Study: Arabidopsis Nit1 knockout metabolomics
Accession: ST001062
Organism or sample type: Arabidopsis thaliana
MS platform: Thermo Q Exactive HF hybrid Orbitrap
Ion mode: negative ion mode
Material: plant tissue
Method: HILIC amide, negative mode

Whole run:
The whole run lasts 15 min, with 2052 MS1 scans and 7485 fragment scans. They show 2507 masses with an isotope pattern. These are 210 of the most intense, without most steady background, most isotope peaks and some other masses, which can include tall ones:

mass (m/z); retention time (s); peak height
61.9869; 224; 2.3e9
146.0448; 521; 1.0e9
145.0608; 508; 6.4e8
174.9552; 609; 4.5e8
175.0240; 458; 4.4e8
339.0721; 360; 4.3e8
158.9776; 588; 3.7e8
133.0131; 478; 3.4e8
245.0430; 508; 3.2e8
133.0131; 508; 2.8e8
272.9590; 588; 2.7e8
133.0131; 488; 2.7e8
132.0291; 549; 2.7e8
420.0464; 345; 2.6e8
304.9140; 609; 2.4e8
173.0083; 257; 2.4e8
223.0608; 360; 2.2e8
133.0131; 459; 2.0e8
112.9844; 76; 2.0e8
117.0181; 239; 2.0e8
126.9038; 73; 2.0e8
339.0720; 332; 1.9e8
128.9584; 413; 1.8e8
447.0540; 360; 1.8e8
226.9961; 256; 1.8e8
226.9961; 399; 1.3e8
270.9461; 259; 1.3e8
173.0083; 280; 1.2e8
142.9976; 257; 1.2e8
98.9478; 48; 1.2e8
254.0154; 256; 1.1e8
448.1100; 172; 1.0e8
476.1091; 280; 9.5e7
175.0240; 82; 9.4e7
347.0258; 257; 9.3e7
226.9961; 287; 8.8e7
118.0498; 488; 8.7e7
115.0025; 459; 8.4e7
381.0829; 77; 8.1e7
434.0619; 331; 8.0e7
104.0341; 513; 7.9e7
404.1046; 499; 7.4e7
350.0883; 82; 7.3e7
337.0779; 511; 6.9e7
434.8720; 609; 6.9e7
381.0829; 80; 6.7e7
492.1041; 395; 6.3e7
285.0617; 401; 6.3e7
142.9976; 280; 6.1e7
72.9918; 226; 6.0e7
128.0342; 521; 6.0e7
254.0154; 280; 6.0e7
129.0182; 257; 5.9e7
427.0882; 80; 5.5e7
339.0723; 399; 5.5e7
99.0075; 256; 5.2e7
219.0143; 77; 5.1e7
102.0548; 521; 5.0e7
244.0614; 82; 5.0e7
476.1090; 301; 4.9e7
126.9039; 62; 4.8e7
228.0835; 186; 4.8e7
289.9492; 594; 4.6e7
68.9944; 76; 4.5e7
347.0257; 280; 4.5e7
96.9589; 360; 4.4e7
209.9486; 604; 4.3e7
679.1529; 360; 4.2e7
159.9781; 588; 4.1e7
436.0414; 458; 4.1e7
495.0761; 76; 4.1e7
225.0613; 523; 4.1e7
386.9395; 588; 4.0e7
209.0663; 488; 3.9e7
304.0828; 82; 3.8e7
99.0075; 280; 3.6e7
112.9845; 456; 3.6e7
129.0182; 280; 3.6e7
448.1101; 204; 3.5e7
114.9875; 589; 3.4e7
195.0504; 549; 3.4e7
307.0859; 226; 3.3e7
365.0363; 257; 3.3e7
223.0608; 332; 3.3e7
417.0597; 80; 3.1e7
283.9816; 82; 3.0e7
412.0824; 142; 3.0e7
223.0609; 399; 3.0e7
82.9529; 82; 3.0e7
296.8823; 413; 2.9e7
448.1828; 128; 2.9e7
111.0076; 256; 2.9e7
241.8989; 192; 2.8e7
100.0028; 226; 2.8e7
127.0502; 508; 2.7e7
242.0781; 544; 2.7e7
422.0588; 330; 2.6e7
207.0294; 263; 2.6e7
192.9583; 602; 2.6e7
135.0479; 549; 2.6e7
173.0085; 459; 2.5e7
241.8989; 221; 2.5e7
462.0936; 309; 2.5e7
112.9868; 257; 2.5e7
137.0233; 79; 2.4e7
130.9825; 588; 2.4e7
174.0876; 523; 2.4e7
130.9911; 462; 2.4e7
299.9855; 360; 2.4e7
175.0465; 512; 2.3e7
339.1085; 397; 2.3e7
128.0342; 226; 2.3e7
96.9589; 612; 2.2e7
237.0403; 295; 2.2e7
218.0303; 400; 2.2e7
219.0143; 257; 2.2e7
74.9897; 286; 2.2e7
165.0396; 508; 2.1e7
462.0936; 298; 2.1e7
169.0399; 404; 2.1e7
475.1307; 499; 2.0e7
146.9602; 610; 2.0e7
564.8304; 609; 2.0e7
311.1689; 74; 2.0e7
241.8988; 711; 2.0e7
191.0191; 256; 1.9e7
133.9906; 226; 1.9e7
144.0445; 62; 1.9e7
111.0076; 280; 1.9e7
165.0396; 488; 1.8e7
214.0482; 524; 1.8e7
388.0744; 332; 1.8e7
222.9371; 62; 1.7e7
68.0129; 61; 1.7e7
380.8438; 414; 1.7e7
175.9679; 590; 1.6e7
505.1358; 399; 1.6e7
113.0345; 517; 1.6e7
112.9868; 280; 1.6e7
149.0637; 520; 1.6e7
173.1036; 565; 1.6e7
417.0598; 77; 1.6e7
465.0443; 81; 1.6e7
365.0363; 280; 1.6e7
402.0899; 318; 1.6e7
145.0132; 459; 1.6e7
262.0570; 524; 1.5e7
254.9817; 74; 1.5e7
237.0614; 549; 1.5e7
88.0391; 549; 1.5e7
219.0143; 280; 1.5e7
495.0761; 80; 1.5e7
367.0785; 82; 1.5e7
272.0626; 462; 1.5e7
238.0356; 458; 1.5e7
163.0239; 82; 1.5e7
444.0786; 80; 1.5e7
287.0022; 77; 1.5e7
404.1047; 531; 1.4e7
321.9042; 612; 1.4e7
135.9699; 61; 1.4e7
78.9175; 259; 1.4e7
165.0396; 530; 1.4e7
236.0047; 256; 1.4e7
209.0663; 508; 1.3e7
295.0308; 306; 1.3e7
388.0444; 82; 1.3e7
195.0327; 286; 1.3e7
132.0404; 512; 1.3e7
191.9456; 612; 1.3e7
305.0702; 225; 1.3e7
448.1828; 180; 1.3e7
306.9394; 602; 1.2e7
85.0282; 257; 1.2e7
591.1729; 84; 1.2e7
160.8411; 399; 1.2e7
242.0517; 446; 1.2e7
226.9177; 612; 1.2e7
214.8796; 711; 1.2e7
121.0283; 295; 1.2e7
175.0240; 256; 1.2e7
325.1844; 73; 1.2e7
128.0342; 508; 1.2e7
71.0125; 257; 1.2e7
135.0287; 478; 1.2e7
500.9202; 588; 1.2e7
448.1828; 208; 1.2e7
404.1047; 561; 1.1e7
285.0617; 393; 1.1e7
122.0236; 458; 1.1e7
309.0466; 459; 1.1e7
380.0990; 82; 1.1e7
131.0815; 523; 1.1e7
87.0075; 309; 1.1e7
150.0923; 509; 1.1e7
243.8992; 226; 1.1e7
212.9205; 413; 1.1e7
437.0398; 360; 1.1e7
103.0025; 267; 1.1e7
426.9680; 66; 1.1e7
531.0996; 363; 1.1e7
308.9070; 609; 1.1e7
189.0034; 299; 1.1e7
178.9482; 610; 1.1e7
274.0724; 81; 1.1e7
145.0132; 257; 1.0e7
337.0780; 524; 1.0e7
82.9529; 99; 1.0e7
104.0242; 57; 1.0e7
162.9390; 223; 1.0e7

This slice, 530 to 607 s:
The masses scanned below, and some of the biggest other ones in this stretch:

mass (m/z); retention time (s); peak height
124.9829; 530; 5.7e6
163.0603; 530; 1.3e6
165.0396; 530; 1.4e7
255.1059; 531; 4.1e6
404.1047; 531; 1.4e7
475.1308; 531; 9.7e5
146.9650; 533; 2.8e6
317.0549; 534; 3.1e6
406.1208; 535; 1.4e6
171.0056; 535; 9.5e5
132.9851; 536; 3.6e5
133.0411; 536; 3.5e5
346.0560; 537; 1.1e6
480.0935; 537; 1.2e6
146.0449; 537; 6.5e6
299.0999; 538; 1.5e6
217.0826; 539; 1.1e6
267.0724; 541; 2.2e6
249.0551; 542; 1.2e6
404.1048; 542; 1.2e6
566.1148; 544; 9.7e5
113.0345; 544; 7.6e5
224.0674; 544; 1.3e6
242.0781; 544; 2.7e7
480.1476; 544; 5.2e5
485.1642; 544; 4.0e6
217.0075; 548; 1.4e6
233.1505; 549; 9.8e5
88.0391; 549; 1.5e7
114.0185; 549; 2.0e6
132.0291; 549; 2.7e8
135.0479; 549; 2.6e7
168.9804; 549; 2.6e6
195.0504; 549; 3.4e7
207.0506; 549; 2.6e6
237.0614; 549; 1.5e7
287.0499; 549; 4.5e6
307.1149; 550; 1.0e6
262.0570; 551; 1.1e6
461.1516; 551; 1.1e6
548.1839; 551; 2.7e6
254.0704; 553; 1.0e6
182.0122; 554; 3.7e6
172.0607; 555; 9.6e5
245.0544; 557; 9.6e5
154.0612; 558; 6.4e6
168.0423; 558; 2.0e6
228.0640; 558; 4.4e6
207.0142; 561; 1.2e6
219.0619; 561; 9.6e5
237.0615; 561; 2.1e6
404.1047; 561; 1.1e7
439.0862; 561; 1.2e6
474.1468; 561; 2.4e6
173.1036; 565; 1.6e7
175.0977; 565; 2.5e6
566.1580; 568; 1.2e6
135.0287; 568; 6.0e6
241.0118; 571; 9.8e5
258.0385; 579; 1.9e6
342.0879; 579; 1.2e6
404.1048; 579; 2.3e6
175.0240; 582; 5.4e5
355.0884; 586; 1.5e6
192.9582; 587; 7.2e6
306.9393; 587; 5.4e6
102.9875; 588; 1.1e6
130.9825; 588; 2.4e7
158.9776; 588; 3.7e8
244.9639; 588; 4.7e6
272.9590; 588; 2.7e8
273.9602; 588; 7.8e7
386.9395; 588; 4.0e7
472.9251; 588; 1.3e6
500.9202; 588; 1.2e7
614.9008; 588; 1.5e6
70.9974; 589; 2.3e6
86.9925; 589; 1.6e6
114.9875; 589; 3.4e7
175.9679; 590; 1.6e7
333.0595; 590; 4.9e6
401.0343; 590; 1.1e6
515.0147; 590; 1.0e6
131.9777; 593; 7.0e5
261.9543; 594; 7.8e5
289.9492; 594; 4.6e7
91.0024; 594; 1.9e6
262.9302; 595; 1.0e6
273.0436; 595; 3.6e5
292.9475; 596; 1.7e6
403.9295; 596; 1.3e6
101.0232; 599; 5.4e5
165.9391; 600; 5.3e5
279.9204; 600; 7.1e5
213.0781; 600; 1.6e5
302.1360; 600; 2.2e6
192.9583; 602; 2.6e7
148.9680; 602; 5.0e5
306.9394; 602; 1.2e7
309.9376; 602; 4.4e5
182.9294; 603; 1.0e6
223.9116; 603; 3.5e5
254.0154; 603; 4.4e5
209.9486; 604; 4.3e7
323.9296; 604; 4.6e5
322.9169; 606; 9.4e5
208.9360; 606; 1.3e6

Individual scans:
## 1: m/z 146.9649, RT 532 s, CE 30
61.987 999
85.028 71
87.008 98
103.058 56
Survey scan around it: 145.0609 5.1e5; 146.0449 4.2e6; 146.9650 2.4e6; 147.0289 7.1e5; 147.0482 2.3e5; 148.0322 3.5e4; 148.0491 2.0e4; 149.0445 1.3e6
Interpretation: Not annotated.

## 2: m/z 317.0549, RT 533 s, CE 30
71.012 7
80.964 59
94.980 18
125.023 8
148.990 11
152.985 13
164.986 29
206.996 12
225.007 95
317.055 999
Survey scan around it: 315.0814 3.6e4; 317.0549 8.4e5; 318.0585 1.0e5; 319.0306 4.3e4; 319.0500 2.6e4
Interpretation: Ranked ion formulas (unconfirmed): C10H13N4O6S-, score 0.21. Fragments with one fitting formula: 71.012 C3H3O2-.

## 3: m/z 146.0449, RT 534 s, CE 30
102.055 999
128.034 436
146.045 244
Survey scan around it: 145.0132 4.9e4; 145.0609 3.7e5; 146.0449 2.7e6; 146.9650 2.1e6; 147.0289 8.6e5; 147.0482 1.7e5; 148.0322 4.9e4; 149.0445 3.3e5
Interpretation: C5H9NO4, seen as [M-H]-; assigned to glutamic acid, NC(CCC(=O)O)C(=O)O.
Peak formulas, by exact mass:
  m/z 102.055 C4H8NO2- loss of CO2
  m/z 128.034 C5H6NO3- loss of H2O
  m/z 146.045 C5H8NO4- precursor
Candidates for C5H9NO4 [M-H]-, with the chance of each:
  glutamic acid, NC(CCC(=O)O)C(=O)O, p=96%
  other, p=4%

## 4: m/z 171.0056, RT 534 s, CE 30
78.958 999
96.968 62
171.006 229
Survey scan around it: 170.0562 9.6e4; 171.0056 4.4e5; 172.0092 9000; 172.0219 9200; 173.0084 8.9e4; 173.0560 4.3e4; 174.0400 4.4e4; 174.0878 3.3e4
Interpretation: Tentatively Glycerol 3-phosphate, O=P(O)(O)OCC(O)CO (C3H9O6P, [M-H]-).
Peak formulas, by exact mass:
  m/z 78.958 O3P- loss of C3H8O3
  m/z 96.968 H2O4P- loss of C3H6O2
  m/z 171.006 C3H8O6P- precursor
Candidates for C3H9O6P [M-H]-, with the chance of each:
  Glycerol 3-phosphate, O=P(O)(O)OCC(O)CO, p=53%
  Glycerol 2-phosphate, O=P(O)(O)OC(CO)CO, p=23%
  other, p=24%

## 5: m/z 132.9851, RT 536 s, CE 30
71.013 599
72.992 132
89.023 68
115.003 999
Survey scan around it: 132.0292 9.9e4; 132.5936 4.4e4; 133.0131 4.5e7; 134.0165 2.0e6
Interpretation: No confident match or formula. The spectrum may be mixed.

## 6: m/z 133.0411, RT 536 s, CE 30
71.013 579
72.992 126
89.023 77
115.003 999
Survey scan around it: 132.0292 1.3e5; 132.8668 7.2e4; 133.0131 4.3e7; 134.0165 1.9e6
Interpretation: Not annotated. The spectrum may be mixed.

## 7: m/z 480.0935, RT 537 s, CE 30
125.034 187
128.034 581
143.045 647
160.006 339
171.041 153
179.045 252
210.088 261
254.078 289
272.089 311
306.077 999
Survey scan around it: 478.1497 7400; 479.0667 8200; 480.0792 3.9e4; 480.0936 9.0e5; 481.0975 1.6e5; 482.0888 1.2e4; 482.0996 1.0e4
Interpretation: C16H22N3O12S-; most likely C16H23N3O12S as [M-H]-. No structure assigned.
Peak formulas, by exact mass:
  m/z 125.034 C5H5N2O2-
  m/z 128.034 C5H6NO3-
  m/z 143.045 C5H7N2O3-
  m/z 160.006 C5H6NO3S-
  m/z 171.041 C6H7N2O4-
  m/z 179.045 C8H7N2O3-
  m/z 210.088 C11H14O4-•
Candidates for C16H23N3O12S [M-H]-, with the chance of each:
  NC(CCC(=O)NC(CSC(C(=O)O)C(CC(=O)O)C(=O)O)C(=O)NCC(=O)O)C(=O)O (in silico), p=15%
  NC(CCC(=O)O)C(=O)NC(CSC(C(=O)O)C(CC(=O)O)C(=O)O)C(=O)NCC(=O)O, p=5%
  other, p=80%

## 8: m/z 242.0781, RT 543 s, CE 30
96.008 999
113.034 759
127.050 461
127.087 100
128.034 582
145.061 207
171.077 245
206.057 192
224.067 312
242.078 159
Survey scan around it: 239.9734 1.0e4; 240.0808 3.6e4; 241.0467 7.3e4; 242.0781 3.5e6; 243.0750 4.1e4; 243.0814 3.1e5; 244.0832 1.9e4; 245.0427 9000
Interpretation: The ion is C9H12N3O5-. Class: Carboxylic acids and derivatives.
Peak formulas, by exact mass:
  m/z 96.008 C4H2NO2- loss of C5H10N2O3
  m/z 113.034 C4H5N2O2- loss of C5H7NO3
  m/z 127.050 C5H7N2O2- loss of C4H5NO3
  m/z 127.087 C6H11N2O- loss of C3HNO4
  m/z 128.034 C5H6NO3- loss of C4H6N2O2
  m/z 145.061 C5H9N2O3- loss of C4H3NO2
  m/z 171.077 C7H11N2O3- loss of C2HNO2
  m/z 242.078 C9H12N3O5- precursor

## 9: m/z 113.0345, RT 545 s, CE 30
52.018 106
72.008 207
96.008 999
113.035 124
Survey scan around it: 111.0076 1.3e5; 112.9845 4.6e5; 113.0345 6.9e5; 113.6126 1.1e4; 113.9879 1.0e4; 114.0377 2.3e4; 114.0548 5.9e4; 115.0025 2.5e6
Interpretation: Comes out with scan 8, which has this ion among its fragments, so it may be a piece broken off in the ion source. Going by this scan only: C4H5N2O2-; most likely C4H6N2O2 as [M-H]-. No structure assigned.
Peak formulas, by exact mass:
  m/z 52.018 C3H2N- loss of CH3NO2
  m/z 72.008 C2H2NO2- loss of C2H3N
  m/z 96.008 C4H2NO2- loss of NH3
  m/z 113.035 C4H5N2O2- precursor
Candidates for C4H6N2O2 [M-H]-, with the chance of each:
  3-Cyanoalanine, N#CCC(N)C(=O)O, p=14%
  muscimol, NCc1cc(=O)[nH]o1, p=9%
  3-amino-5-hydroxy-3,4-dihydropyrrol-2-one, NC1CC(O)=NC1=O, p=7%
  2,5-Diketopiperazine, OC1=NCC(O)=NC1, p=6%
  N#CCC(O)C(N)=O (in silico), p=3%
  other, p=61%

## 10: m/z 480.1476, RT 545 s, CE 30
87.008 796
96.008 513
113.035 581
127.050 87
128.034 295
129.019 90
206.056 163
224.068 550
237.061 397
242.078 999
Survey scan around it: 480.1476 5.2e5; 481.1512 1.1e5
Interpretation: Ranked ion formulas (unconfirmed): C17H26N3O13-, score 0.16. Fragments with one fitting formula: 129.019 C5H5O4-, 128.034 C5H6NO3-, 96.008 C4H2NO2-, 87.008 C3H3O3-.

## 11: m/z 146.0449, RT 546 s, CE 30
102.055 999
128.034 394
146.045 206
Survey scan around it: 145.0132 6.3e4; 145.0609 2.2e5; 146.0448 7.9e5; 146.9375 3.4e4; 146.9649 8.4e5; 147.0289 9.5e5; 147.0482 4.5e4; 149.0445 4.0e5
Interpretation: C5H9NO4, seen as [M-H]-; assigned to glutamic acid, NC(CCC(=O)O)C(=O)O.
Peak formulas, by exact mass:
  m/z 102.055 C4H8NO2- loss of CO2
  m/z 128.034 C5H6NO3- loss of H2O
  m/z 146.045 C5H8NO4- precursor
Candidates for C5H9NO4 [M-H]-, with the chance of each:
  glutamic acid, NC(CCC(=O)O)C(=O)O, p=96%
  other, p=4%

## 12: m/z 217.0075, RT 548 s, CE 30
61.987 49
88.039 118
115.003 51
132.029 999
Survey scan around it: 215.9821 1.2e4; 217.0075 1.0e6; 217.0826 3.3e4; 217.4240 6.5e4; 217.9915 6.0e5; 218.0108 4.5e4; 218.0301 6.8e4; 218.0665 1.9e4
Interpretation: Fragments with one fitting formula: 115.003 C4H3O4-.

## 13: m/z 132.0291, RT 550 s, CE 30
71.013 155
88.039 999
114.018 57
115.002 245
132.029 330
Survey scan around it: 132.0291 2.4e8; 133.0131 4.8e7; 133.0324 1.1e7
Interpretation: C4H7NO4, seen as [M-H]-; assigned to Aspartic acid, NC(CC(=O)O)C(=O)O. Class: Carboxylic acids and derivatives.
Peak formulas, by exact mass:
  m/z 71.013 C3H3O2- loss of CH3NO2
  m/z 88.039 C3H6NO2- loss of CO2
  m/z 114.018 C4H4NO3- loss of H2O
  m/z 115.002 C4H3O4- loss of NH3
  m/z 132.029 C4H6NO4- precursor
Candidates for C4H7NO4 [M-H]-, with the chance of each:
  Aspartic acid, NC(CC(=O)O)C(=O)O, p=97%
  other, p=3%

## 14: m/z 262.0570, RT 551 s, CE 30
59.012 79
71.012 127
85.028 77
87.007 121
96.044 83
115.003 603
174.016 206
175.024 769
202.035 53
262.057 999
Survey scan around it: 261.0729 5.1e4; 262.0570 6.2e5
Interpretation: Ranked ion formulas (unconfirmed): C9H12NO8-, score 0.87. If right, neutral C9H13NO8, [M-H]-. If C9H12NO8-: assigned ions: 175.024 C6H7O6-, 115.003 C4H3O4-, 96.044 C5H6NO-, 87.007 C3H3O3-, 85.028 C4H5O2-, 71.012 C3H3O2-, 59.012 C2H3O2-.

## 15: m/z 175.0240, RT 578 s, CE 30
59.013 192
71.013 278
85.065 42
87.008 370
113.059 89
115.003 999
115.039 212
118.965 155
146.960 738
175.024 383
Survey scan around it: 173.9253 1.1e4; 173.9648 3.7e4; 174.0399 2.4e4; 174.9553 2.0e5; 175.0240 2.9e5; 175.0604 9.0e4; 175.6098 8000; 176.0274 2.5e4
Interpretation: The ion is C6H7O6-.
Peak formulas, by exact mass:
  m/z 59.013 C2H3O2- loss of C4H4O4
  m/z 71.013 C3H3O2- loss of C3H4O4
  m/z 87.008 C3H3O3- loss of C3H4O3
  m/z 115.003 C4H3O4- loss of C2H4O2
  m/z 175.024 C6H7O6- precursor

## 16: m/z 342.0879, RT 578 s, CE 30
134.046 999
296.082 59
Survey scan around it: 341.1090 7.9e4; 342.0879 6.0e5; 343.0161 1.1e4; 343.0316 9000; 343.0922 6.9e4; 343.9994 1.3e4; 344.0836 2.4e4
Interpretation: The ion is C12H16N5O5S-.
Peak formulas, by exact mass:
  m/z 134.046 C5H4N5-

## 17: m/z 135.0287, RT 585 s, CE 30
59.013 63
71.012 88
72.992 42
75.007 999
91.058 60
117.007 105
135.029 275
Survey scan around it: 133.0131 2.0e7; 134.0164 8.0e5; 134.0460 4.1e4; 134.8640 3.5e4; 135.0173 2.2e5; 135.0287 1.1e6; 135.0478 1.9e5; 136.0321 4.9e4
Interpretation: The ion is C4H7O5-. Class: Organooxygen compounds.
Peak formulas, by exact mass:
  m/z 59.013 C2H3O2- loss of C2H4O3
  m/z 71.012 C3H3O2- loss of CH2O2 + H2O
  m/z 72.992 C2HO3- loss of C2H6O2
  m/z 75.007 C2H3O3- loss of C2H4O2
  m/z 135.029 C4H7O5- precursor

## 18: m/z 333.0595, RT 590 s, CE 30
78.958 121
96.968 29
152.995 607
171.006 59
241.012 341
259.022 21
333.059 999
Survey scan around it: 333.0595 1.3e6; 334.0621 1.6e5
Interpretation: Ranked ion formulas (unconfirmed): C10H14N4O7P-, score 0.38. Neutral losses: C6H12O6 to 152.995.

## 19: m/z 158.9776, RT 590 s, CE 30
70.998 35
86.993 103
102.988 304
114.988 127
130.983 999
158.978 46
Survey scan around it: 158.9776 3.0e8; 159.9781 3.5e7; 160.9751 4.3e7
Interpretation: Neutral losses: CO to 130.983, CO2 to 114.988.

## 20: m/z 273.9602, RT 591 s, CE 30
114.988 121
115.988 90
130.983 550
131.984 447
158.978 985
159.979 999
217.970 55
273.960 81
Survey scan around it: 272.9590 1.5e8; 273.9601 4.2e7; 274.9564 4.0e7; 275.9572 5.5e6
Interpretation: Reads as inorganic or metal-containing ion.

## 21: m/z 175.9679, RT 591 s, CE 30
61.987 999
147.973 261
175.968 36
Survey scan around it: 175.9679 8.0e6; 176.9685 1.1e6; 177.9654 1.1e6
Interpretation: Reads as inorganic or metal-containing ion.

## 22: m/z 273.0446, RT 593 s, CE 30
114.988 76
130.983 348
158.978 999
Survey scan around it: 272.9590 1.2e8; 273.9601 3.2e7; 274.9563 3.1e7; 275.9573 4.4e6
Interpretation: Reads as inorganic or metal-containing ion.

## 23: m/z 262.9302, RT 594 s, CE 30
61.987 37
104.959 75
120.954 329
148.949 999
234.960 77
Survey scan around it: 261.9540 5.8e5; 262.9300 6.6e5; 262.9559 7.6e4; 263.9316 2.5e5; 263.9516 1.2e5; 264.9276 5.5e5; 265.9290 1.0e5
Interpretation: Reads as inorganic or metal-containing ion.

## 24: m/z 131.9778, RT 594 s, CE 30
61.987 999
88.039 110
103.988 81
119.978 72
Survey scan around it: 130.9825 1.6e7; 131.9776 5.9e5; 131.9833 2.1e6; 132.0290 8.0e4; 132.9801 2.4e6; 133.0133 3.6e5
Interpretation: Reads as inorganic or metal-containing ion. The spectrum may be mixed.

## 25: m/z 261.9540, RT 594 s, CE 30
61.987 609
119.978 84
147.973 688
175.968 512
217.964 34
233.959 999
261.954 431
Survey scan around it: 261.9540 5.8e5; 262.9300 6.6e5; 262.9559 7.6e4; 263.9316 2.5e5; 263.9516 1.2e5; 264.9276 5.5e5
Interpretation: Reads as inorganic or metal-containing ion.

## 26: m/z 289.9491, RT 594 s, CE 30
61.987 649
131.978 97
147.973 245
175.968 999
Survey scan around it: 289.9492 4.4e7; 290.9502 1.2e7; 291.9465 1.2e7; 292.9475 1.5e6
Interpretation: Reads as inorganic or metal-containing ion.

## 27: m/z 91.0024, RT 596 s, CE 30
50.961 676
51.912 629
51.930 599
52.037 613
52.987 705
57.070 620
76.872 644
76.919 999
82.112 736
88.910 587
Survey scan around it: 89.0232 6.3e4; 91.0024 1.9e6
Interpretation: Reads as inorganic or metal-containing ion.

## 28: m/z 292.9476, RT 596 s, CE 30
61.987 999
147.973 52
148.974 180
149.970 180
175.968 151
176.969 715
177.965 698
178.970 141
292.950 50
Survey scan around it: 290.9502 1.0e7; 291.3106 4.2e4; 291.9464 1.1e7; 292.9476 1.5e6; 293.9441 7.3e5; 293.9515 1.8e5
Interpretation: Reads as inorganic or metal-containing ion.

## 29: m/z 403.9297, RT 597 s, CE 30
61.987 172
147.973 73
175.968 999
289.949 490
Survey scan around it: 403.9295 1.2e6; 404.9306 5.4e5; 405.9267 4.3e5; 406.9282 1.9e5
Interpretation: Reads as inorganic or metal-containing ion.

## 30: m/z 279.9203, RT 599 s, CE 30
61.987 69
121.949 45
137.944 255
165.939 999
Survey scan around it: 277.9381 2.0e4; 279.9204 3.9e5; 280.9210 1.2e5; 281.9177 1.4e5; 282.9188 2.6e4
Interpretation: Reads as inorganic or metal-containing ion.

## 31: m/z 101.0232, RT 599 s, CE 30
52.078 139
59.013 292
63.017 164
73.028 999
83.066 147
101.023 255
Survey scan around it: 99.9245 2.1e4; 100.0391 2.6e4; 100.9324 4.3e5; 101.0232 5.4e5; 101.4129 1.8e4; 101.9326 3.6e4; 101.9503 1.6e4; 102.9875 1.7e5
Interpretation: Neutral losses: CO to 73.028, C2H2O to 59.013. Fragments with one fitting formula: 73.028 C3H5O2-, 59.013 C2H3O2-.

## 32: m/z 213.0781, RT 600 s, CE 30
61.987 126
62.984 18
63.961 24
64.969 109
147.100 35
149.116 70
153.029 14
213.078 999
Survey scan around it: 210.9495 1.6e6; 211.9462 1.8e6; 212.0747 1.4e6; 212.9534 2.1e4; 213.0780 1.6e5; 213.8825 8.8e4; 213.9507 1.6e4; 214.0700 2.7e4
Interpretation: Reads as inorganic or metal-containing ion. A better scan would help confirm this.

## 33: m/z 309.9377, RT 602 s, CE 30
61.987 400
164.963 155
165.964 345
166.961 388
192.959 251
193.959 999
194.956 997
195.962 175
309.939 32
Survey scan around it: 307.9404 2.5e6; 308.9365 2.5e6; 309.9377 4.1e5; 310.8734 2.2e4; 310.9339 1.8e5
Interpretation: Reads as inorganic or metal-containing ion.

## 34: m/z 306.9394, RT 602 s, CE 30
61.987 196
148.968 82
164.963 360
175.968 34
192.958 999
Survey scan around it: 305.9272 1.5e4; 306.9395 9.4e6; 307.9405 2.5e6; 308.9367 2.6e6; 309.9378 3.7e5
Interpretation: Reads as inorganic or metal-containing ion.

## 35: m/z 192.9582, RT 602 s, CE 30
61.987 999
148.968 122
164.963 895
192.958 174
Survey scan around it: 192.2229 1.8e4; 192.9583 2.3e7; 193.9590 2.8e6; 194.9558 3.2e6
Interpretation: Reads as inorganic or metal-containing ion. A better scan would help confirm this.

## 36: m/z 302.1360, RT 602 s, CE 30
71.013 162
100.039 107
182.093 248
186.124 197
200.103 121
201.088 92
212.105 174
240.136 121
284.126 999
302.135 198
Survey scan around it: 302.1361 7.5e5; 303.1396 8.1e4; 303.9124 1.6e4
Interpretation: Tentative composition C12H20N3O6-.

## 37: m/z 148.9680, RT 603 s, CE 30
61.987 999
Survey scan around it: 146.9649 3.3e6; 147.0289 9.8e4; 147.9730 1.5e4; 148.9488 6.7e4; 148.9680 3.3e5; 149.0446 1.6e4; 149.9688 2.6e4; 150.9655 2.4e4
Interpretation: Reads as inorganic or metal-containing ion.

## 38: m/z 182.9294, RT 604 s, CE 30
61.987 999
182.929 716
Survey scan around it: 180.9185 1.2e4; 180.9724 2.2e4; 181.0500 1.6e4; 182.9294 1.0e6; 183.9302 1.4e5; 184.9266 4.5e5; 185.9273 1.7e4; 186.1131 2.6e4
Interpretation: Reads as inorganic or metal-containing ion. A better scan would help confirm this.

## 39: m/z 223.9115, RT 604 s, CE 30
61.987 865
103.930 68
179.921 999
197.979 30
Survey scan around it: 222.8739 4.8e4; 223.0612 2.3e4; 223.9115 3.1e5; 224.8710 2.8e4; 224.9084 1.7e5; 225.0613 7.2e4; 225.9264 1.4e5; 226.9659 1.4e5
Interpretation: Reads as inorganic or metal-containing ion.

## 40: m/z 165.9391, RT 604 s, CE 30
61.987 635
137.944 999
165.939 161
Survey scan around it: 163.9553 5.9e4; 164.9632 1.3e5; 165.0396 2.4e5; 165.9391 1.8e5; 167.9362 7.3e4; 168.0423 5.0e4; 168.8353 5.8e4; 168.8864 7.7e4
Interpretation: Reads as inorganic or metal-containing ion.

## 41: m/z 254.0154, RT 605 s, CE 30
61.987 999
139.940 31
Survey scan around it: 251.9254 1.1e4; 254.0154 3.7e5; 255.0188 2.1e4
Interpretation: Reads as inorganic or metal-containing ion.

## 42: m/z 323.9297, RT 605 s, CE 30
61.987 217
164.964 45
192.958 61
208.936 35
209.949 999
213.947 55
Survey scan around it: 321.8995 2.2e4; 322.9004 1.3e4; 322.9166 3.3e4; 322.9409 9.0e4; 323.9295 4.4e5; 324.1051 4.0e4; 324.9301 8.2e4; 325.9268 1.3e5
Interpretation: Reads as inorganic or metal-containing ion.

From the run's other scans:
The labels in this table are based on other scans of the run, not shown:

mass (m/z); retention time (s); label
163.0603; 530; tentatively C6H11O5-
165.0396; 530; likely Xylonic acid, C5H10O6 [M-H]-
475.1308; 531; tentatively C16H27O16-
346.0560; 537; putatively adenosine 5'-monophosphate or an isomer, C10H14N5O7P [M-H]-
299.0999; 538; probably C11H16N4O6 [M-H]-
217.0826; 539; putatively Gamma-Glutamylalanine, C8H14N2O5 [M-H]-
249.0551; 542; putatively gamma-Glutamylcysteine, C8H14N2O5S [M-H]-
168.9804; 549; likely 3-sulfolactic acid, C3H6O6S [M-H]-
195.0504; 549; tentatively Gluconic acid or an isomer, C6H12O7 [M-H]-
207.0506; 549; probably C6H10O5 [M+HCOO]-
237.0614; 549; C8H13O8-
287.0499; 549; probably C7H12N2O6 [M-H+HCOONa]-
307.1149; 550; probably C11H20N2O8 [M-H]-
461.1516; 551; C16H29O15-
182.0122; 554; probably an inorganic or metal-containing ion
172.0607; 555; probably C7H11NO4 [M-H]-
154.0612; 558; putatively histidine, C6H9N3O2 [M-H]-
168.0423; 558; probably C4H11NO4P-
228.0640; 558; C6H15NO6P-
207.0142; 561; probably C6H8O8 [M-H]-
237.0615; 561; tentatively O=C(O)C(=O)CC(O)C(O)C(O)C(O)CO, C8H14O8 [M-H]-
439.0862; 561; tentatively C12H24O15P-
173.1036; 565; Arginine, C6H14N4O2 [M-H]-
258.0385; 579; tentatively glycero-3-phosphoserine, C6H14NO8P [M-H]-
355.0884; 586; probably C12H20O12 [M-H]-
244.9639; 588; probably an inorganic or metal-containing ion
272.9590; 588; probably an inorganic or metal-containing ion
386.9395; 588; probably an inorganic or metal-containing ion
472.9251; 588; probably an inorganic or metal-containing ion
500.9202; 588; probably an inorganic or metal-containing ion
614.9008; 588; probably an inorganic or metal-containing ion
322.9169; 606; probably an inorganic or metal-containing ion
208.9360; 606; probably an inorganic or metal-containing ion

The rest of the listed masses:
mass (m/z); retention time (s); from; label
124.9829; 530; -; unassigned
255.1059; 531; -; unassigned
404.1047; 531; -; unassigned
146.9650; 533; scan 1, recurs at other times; unassigned (perhaps background, or a peak's tail)
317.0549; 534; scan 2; unassigned
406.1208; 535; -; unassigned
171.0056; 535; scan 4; tentatively Glycerol 3-phosphate, C3H9O6P [M-H]-
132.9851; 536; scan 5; unassigned
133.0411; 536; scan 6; unassigned
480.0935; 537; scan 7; probably C16H23N3O12S [M-H]-
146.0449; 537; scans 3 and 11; glutamic acid, C5H9NO4 [M-H]-
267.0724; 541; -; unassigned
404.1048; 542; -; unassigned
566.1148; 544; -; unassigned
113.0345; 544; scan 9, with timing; C4H5N2O2-, probably an in-source fragment of the molecule that gives 242.0781 (C9H13N3O5)
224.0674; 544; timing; probably [M-H-H2O]- of the molecule that gives 242.0781 (C9H13N3O5)
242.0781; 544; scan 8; C9H12N3O5-, which with 224.0674, 485.1642 and 113.0345 fits [M-H]- of C9H13N3O5
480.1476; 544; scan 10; unassigned
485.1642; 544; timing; probably [2M-H]- of the molecule that gives 242.0781 (C9H13N3O5)
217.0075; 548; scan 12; unassigned
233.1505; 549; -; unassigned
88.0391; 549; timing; probably an in-source fragment of the molecule that gives 132.0291 (Aspartic acid)
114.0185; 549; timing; probably [M-H-H2O]- of the molecule that gives 132.0291 (Aspartic acid)
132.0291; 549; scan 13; Aspartic acid, C4H7NO4 [M-H]-
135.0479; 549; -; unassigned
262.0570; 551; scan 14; unassigned
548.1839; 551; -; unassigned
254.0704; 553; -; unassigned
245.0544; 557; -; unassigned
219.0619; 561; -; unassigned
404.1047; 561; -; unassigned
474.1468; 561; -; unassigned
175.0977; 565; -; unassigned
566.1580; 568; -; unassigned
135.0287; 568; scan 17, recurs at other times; C4H7O5- (perhaps background, or a peak's tail)
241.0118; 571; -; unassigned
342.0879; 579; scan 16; C12H16N5O5S-
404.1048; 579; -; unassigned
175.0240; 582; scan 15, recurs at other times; C6H7O6- (perhaps background, or a peak's tail)
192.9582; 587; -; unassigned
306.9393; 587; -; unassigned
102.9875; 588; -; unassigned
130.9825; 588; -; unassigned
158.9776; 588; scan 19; unassigned
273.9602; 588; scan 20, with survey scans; probably an isotope peak of 272.9590
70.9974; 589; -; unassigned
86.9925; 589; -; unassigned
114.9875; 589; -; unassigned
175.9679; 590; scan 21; probably an inorganic or metal-containing ion
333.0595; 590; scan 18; unassigned
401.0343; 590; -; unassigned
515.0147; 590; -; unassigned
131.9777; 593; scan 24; probably an inorganic or metal-containing ion
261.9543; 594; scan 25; probably an inorganic or metal-containing ion
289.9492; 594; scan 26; probably an inorganic or metal-containing ion
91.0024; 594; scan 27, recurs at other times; probably an inorganic or metal-containing ion (perhaps background, or a peak's tail)
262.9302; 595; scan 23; probably an inorganic or metal-containing ion
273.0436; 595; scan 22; probably an inorganic or metal-containing ion
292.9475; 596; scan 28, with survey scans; probably an isotope peak of 289.9492
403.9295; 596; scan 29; probably an inorganic or metal-containing ion
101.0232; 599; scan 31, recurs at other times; unassigned (perhaps background, or a peak's tail)
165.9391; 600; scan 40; probably an inorganic or metal-containing ion
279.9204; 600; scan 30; probably an inorganic or metal-containing ion
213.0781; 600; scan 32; probably an inorganic or metal-containing ion
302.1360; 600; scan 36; tentatively C12H20N3O6-
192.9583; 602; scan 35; probably an inorganic or metal-containing ion
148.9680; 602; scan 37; probably an inorganic or metal-containing ion
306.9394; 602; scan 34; probably an inorganic or metal-containing ion
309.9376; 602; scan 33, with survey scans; probably an isotope peak of 306.9394
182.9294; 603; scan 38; probably an inorganic or metal-containing ion
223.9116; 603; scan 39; probably an inorganic or metal-containing ion
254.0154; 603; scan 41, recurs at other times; probably an inorganic or metal-containing ion (perhaps background, or a peak's tail)
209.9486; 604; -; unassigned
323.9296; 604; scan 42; probably an inorganic or metal-containing ion

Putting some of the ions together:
- At 544 s, 4 masses probably come from one molecule, C9H13N3O5: 242.0781 [M-H]-, 224.0674 [M-H-H2O]-, 485.1642 [2M-H]- and 113.0345 fragment.
- At 549 s, 3 masses probably come from one molecule, Aspartic acid (C4H7NO4): 132.0291 [M-H]-, 114.0185 [M-H-H2O]- and 88.0391 fragment.